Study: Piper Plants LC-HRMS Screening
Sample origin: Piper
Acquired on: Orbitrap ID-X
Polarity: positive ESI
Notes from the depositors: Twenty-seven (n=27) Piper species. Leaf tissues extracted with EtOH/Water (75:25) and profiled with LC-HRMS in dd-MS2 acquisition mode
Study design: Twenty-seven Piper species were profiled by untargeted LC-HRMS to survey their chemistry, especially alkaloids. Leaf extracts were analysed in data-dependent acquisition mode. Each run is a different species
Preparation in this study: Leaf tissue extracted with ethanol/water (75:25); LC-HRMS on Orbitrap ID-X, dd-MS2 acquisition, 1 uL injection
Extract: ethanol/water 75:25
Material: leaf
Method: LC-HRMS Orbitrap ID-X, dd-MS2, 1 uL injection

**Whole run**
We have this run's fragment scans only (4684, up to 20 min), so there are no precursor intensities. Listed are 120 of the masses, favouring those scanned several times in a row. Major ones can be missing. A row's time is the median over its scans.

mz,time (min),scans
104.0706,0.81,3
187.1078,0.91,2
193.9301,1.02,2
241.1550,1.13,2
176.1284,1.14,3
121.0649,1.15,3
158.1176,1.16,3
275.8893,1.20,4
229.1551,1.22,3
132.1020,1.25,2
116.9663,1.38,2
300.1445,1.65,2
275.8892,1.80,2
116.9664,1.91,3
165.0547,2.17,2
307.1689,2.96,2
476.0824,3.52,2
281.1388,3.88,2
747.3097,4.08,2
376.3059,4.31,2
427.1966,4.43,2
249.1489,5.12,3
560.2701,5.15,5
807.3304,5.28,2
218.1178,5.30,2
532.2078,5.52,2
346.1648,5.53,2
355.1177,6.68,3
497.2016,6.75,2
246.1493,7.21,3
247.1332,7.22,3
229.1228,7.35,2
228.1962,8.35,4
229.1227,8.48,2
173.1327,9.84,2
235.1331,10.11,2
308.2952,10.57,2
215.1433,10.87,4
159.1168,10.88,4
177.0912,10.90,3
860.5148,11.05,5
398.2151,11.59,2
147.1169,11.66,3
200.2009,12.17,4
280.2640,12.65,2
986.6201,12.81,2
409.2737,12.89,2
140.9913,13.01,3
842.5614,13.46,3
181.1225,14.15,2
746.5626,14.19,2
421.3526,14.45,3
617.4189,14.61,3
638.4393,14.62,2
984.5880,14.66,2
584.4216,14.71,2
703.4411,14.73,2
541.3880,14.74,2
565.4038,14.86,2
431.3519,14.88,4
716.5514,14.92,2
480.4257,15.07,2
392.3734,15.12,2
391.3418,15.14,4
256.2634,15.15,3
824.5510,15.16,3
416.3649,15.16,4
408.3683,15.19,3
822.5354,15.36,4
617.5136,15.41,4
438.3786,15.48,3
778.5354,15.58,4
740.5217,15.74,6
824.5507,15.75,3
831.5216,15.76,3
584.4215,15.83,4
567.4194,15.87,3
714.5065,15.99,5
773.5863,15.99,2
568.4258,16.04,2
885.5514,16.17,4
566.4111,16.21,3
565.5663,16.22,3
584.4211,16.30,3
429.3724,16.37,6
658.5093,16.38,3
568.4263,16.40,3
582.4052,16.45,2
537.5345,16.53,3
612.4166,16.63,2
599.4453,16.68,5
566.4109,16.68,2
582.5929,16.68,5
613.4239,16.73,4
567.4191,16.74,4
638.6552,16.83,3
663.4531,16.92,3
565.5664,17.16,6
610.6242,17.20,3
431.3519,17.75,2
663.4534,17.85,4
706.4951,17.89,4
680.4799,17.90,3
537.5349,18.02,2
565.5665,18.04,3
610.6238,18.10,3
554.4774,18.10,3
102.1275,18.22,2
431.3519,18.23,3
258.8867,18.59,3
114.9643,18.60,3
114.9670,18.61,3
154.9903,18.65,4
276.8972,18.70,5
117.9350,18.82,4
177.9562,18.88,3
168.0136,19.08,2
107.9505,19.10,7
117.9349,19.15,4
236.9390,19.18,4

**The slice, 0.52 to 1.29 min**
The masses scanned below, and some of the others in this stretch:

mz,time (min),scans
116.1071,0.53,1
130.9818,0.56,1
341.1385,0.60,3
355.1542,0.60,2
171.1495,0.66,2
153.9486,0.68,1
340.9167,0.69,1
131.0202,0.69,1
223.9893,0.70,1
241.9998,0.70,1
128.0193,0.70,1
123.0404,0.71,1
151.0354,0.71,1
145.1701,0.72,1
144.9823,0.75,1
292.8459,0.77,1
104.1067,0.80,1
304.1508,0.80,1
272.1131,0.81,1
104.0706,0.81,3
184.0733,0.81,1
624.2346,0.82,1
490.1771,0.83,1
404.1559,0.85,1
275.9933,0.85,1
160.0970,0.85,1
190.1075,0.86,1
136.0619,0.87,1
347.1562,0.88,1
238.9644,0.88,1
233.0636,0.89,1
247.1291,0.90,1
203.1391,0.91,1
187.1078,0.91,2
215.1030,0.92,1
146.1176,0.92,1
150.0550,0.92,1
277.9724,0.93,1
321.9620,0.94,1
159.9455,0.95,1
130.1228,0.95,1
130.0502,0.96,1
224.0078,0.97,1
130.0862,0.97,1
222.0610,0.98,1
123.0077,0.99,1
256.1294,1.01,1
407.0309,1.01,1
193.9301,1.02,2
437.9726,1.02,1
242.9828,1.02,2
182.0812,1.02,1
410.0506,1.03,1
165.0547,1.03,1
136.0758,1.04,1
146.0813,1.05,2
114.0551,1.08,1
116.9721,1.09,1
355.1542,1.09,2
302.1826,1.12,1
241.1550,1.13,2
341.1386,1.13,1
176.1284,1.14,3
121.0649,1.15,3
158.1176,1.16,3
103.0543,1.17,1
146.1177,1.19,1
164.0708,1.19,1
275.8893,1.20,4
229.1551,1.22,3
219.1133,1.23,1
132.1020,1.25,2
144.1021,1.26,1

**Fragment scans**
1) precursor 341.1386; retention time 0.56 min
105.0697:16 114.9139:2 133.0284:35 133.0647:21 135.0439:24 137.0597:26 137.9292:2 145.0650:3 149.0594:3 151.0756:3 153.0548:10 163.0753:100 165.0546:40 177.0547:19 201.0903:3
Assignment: Composition C20H21O5+; not identified further. Confidence 1.00.

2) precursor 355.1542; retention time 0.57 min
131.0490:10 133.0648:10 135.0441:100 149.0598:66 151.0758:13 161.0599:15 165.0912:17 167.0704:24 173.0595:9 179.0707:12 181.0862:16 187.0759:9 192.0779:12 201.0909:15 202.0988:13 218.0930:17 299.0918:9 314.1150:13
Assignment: Composition C21H23O5+; not identified further. Confidence 1.00.

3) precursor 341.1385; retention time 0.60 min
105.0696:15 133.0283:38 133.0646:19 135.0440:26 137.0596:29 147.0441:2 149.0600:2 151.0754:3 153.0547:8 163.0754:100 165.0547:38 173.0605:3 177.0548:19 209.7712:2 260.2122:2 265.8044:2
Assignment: Composition C20H21O5+; not identified further. Confidence 1.00.

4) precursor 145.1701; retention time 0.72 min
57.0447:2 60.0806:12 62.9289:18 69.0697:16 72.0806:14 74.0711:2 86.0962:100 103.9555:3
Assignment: Assigned ions: 86.0962 C5H12N+, 72.0806 C4H10N+, 69.0697 C5H9+, 60.0806 C3H10N+. Composition C8H21N2+; not identified further. Confidence 1.00.
Candidates for C8H21N2 [M]+, with the chance of each: C[N+](C)(C)CCCCCN, p=39%; none of these, p=61%

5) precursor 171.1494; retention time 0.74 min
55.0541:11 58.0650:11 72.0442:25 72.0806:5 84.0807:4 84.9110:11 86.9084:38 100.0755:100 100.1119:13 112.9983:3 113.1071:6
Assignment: Assigned ions: 100.0755 C5H10NO+, 72.0442 C3H6NO+. Composition C9H19N2O+; not identified further. Confidence 0.99.
Candidates for C9H18N2O [M+H]+, with the chance of each: N-(3-pyrrolidin-1-ylpropyl)acetamide, CC(=O)NCCCN1CCCC1 (in silico), p=14%; none of these, p=86%

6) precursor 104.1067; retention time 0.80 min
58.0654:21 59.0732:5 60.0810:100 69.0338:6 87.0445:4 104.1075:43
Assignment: Best structure, with high confidence: Choline, C[N+](C)(C)CCO (C5H14NO, [M]+). Confidence 0.93. Class: Organonitrogen compounds.
Candidates for C5H14NO [M]+, with the chance of each: Choline, C[N+](C)(C)CCO, p=93%; none of these, p=7%

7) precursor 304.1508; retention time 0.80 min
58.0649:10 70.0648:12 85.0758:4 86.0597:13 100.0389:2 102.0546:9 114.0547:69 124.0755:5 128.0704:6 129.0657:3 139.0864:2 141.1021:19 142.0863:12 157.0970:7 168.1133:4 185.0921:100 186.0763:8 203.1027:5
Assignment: Peaks explained: 185.0921 C8H13N2O3+, 141.1021 C7H13N2O+, 114.0547 C5H8NO2+. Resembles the [M+H]+ spectrum of Deoxymugineic acid (DMA) (O=C(O)C(O)CCNC(CCN1CCC1C(=O)O)C(=O)O, m/z 305.1343); the precursor differs by +HN -O. Ion C12H22N3O6+, neutral C12H21N3O6. Suggests O replaced by NH (such as acid to amide). The formula is firmer than the structure.

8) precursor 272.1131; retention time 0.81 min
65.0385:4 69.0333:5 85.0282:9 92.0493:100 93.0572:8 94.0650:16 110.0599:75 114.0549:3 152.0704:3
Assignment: Fragments: 110.0599 C6H8NO+, 94.0650 C6H8N+, 92.0493 C6H6N+, 85.0282 C4H5O2+. Composition C12H18NO6+; not identified further. Confidence 1.00.

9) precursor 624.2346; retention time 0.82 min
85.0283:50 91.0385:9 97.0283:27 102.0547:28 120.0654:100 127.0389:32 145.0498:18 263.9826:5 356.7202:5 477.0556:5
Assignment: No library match. Formula candidates: C26H44NO12P2+, score 0.24. Low-mass fragments fit 127.0389 C6H7O3+, 120.0654 C4H10NO3+, 102.0547 C4H8NO2+, 97.0283 C5H5O2+, 85.0283 C4H5O2+.

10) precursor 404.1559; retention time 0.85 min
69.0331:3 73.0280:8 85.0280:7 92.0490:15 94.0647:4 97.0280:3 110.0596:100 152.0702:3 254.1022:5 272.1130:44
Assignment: Fragment formulas: 272.1130 C12H18NO6+, 254.1022 C12H16NO5+, 110.0596 C6H8NO+, 92.0490 C6H6N+, 85.0280 C4H5O2+, 73.0280 C3H5O2+. Likely formula C17H25NO10 ([M+H]+, ion C17H26NO10+). Confidence 0.94.
Candidates for C17H25NO10 [M+H]+, with the chance of each: OCC1(O)COC(OCC2OC(OCc3cccnc3)C(O)C(O)C2O)C1O (in silico), p=17%; none of these, p=83%

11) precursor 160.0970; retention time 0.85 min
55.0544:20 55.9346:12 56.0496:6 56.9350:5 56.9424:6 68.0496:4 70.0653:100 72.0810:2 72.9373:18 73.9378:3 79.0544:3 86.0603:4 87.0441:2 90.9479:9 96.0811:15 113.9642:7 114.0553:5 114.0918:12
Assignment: Peaks explained: 114.0918 C6H12NO+, 114.0553 C5H8NO2+, 96.0811 C6H10N+, 70.0653 C4H8N+, 56.0496 C3H6N+, 55.0544 C4H7+. Likely formula C7H13NO3 ([M+H]+, ion C7H14NO3+). Confidence 0.74.

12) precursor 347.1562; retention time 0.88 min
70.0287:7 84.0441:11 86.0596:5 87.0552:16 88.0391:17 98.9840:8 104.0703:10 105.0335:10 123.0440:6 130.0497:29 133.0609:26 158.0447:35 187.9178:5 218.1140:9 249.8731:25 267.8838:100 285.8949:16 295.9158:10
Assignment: Assigned product ions: 158.0447 C6H8NO4+, 133.0609 C4H9N2O3+, 130.0497 C5H8NO3+, 88.0391 C3H6NO2+. Tentative composition C13H23N4O7+. Confidence 0.58.

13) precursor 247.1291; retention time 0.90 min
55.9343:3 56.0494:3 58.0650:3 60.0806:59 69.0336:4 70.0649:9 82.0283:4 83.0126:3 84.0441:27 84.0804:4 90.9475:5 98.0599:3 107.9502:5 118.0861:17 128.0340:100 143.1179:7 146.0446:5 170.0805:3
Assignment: Tentative composition C10H19N2O5+. Confidence 0.80.

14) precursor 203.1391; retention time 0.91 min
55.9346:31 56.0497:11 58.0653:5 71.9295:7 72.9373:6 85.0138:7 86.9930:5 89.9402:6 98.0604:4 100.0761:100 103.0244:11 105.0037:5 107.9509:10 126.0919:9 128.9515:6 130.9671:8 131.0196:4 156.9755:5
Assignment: Assigned product ions: 126.0919 C7H12NO+, 100.0761 C5H10NO+, 58.0653 C3H8N+, 56.0497 C3H6N+. Likely formula C9H18N2O3 ([M+H]+, ion C9H19N2O3+). Confidence 0.80.

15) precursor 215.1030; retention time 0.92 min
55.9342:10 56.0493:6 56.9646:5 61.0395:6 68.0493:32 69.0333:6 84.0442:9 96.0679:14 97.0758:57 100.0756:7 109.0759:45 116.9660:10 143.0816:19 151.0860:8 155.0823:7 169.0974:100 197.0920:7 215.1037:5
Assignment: Likely formula C9H14N2O4 ([M+H]+, ion C9H15N2O4+). Confidence 0.92. Class: Carboxylic acids and derivatives.

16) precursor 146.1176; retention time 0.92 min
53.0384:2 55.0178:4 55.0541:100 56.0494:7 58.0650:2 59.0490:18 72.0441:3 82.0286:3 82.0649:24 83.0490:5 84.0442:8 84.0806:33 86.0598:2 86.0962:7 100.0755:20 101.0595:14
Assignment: Composition C7H16NO2+; not identified further. Confidence 1.00.

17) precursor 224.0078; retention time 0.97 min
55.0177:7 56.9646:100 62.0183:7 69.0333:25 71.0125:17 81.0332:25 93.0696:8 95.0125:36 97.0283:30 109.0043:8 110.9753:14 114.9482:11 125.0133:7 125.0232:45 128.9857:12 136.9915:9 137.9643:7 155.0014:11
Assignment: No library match. No formula scored well. Low-mass fragments fit 71.0125 C3H3O2+.

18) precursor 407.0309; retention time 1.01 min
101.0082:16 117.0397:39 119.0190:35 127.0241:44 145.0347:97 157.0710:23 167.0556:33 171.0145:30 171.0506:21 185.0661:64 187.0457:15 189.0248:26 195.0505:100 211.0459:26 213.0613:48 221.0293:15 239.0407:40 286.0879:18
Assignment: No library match. No formula scored well.

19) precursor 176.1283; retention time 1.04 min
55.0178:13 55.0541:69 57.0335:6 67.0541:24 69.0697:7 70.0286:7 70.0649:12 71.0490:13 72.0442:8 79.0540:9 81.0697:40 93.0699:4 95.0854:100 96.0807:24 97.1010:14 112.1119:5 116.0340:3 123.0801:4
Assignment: Assigned product ions: 95.0854 C7H11+, 55.0541 C4H7+. Likely formula C8H17NO3 ([M+H]+, ion C8H18NO3+). Confidence 0.99.

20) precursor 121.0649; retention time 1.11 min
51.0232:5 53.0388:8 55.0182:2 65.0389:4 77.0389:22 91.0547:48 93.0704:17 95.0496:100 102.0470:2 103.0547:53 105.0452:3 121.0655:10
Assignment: Composition C8H9O+; not identified further. Confidence 1.00.

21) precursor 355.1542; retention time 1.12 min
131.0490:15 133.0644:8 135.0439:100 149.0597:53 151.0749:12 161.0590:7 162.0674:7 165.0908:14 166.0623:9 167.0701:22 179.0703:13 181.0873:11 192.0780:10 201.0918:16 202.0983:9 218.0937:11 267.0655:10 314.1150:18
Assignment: Composition C21H23O5+; not identified further. Confidence 1.00.

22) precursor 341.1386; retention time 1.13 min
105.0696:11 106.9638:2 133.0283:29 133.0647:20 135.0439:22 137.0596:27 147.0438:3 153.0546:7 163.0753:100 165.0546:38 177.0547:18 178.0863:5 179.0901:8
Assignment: Assigned product ions: 165.0546 C9H9O3+, 163.0753 C10H11O2+, 133.0283 C8H5O2+. Composition C20H21O5+; not identified further. Confidence 1.00.

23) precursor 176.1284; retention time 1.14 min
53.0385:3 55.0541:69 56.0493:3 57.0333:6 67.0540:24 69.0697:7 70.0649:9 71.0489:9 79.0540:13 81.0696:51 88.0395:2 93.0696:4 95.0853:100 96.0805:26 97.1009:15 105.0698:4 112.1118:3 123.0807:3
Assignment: Assigned product ions: 95.0853 C7H11+, 55.0541 C4H7+. Likely formula C8H17NO3 ([M+H]+, ion C8H18NO3+). Confidence 0.99.

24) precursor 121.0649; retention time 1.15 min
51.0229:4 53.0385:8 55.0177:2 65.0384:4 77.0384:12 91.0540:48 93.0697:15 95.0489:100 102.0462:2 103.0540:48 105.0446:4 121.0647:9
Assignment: Composition C8H9O+; not identified further. Confidence 1.00.

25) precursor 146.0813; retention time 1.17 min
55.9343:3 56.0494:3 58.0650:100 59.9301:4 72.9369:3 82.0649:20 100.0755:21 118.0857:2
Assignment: Assigned ions: 100.0755 C5H10NO+, 82.0649 C5H8N+, 58.0650 C3H8N+. Likely formula C6H11NO3 ([M+H]+, ion C6H12NO3+). Confidence 0.97.
Candidates for C6H11NO3 [M+H]+, with the chance of each: 2-acetamidobutanoic acid, CCC(NC(C)=O)C(=O)O, p=34%; CN1CC(O)C(=O)C1CO (in silico), p=3%; none of these, p=63%

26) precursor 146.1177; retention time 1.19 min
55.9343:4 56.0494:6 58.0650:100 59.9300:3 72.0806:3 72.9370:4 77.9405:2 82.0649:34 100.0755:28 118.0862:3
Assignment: Composition C7H16NO2+; not identified further. Confidence 1.00.

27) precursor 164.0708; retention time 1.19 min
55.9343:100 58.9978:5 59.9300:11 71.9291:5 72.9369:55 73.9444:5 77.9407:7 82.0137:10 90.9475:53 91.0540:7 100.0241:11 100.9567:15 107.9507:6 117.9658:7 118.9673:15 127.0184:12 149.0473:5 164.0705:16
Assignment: Composition C9H10NO2+; not identified further. A better scan would help confirm this. Some main peaks are unassigned, so the spectrum may be mixed.

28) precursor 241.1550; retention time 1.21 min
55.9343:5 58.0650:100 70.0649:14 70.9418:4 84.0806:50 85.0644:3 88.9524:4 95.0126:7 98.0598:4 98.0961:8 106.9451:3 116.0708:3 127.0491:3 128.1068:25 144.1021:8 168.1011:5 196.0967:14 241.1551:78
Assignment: Composition C12H21N2O3+; not identified further. Confidence 1.00. Class: Carboxylic acids and derivatives.

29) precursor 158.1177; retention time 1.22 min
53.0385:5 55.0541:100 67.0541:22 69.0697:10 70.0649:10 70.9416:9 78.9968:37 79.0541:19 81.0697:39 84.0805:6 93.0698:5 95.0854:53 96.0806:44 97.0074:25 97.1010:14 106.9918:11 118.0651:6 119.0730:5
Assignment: Composition C8H16NO2+; not identified further. Confidence 0.97.

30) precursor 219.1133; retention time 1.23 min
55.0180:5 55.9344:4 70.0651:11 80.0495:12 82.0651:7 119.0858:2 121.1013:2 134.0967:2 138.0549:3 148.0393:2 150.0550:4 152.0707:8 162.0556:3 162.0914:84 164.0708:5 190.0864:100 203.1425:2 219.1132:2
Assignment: Assigned ions: 190.0864 C11H12NO2+, 162.0914 C10H12NO+. Likely formula C12H14N2O2 ([M+H]+, ion C12H15N2O2+). Confidence 0.91.

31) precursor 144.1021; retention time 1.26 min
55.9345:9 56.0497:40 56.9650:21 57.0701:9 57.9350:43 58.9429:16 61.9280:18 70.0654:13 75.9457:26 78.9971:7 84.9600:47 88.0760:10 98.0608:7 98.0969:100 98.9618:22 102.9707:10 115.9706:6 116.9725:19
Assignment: Composition C7H14NO2+; not identified further. Some main peaks are unassigned, so the spectrum may be mixed.

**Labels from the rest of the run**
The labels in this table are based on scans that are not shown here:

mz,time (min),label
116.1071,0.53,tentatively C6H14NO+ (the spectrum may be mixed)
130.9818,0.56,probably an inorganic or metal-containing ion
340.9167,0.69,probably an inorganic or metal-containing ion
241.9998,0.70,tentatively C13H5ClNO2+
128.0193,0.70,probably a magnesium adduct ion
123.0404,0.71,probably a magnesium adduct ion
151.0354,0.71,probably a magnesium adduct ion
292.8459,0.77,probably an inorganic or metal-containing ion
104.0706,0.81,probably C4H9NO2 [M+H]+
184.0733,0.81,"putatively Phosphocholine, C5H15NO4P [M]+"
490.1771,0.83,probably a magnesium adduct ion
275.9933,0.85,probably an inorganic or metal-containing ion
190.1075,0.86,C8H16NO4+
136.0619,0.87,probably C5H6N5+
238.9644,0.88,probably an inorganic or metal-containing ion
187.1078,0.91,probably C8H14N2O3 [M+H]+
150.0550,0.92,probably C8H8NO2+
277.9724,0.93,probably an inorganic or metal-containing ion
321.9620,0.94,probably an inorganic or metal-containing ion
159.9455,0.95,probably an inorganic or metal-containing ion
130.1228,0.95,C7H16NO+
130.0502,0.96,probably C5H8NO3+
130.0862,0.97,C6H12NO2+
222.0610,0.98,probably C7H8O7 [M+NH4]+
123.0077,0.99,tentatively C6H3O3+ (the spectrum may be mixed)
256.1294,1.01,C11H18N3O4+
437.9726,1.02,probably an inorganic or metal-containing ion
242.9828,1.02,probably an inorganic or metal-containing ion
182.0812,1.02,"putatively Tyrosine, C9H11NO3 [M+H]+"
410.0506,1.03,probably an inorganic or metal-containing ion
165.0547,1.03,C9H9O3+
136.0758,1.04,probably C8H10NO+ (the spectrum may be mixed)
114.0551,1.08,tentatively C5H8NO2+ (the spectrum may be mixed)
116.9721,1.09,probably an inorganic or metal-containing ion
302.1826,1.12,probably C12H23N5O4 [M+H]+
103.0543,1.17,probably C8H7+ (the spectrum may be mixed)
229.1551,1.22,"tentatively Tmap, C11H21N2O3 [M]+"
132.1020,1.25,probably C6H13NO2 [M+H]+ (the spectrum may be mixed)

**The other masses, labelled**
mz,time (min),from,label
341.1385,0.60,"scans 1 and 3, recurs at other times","C20H21O5+ (perhaps background, or a peak's tail)"
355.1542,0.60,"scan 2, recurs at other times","C21H23O5+ (perhaps background, or a peak's tail)"
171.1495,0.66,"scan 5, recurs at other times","C9H19N2O+ (perhaps background, or a peak's tail)"
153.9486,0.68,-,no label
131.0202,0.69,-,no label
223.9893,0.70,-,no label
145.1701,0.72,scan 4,C8H21N2+
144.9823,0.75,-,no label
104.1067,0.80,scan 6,"Choline, C5H14NO [M]+"
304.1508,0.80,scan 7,probably C12H21N3O6 [M+H]+
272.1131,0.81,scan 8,C12H18NO6+
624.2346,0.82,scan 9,no label
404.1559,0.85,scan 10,probably C17H25NO10 [M+H]+
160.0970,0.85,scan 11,probably C7H13NO3 [M+H]+
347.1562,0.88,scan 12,tentatively C13H23N4O7+
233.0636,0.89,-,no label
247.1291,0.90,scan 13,tentatively C10H19N2O5+
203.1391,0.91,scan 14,probably C9H18N2O3 [M+H]+
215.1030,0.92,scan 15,probably C9H14N2O4 [M+H]+
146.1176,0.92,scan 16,C7H16NO2+
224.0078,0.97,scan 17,no label
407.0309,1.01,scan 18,no label
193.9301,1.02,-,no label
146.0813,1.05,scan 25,probably C6H11NO3 [M+H]+
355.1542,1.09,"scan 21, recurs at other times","C21H23O5+ (perhaps background, or a peak's tail)"
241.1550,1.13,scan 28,C12H21N2O3+
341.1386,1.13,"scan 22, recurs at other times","C20H21O5+ (perhaps background, or a peak's tail)"
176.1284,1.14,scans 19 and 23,probably C8H17NO3 [M+H]+
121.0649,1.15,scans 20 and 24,C8H9O+
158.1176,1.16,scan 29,C8H16NO2+
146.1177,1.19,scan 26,C7H16NO2+
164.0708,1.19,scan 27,probably C9H10NO2+ (the spectrum may be mixed)
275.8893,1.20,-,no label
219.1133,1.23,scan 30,probably C12H14N2O2 [M+H]+
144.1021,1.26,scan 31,probably C7H14NO2+ (the spectrum may be mixed)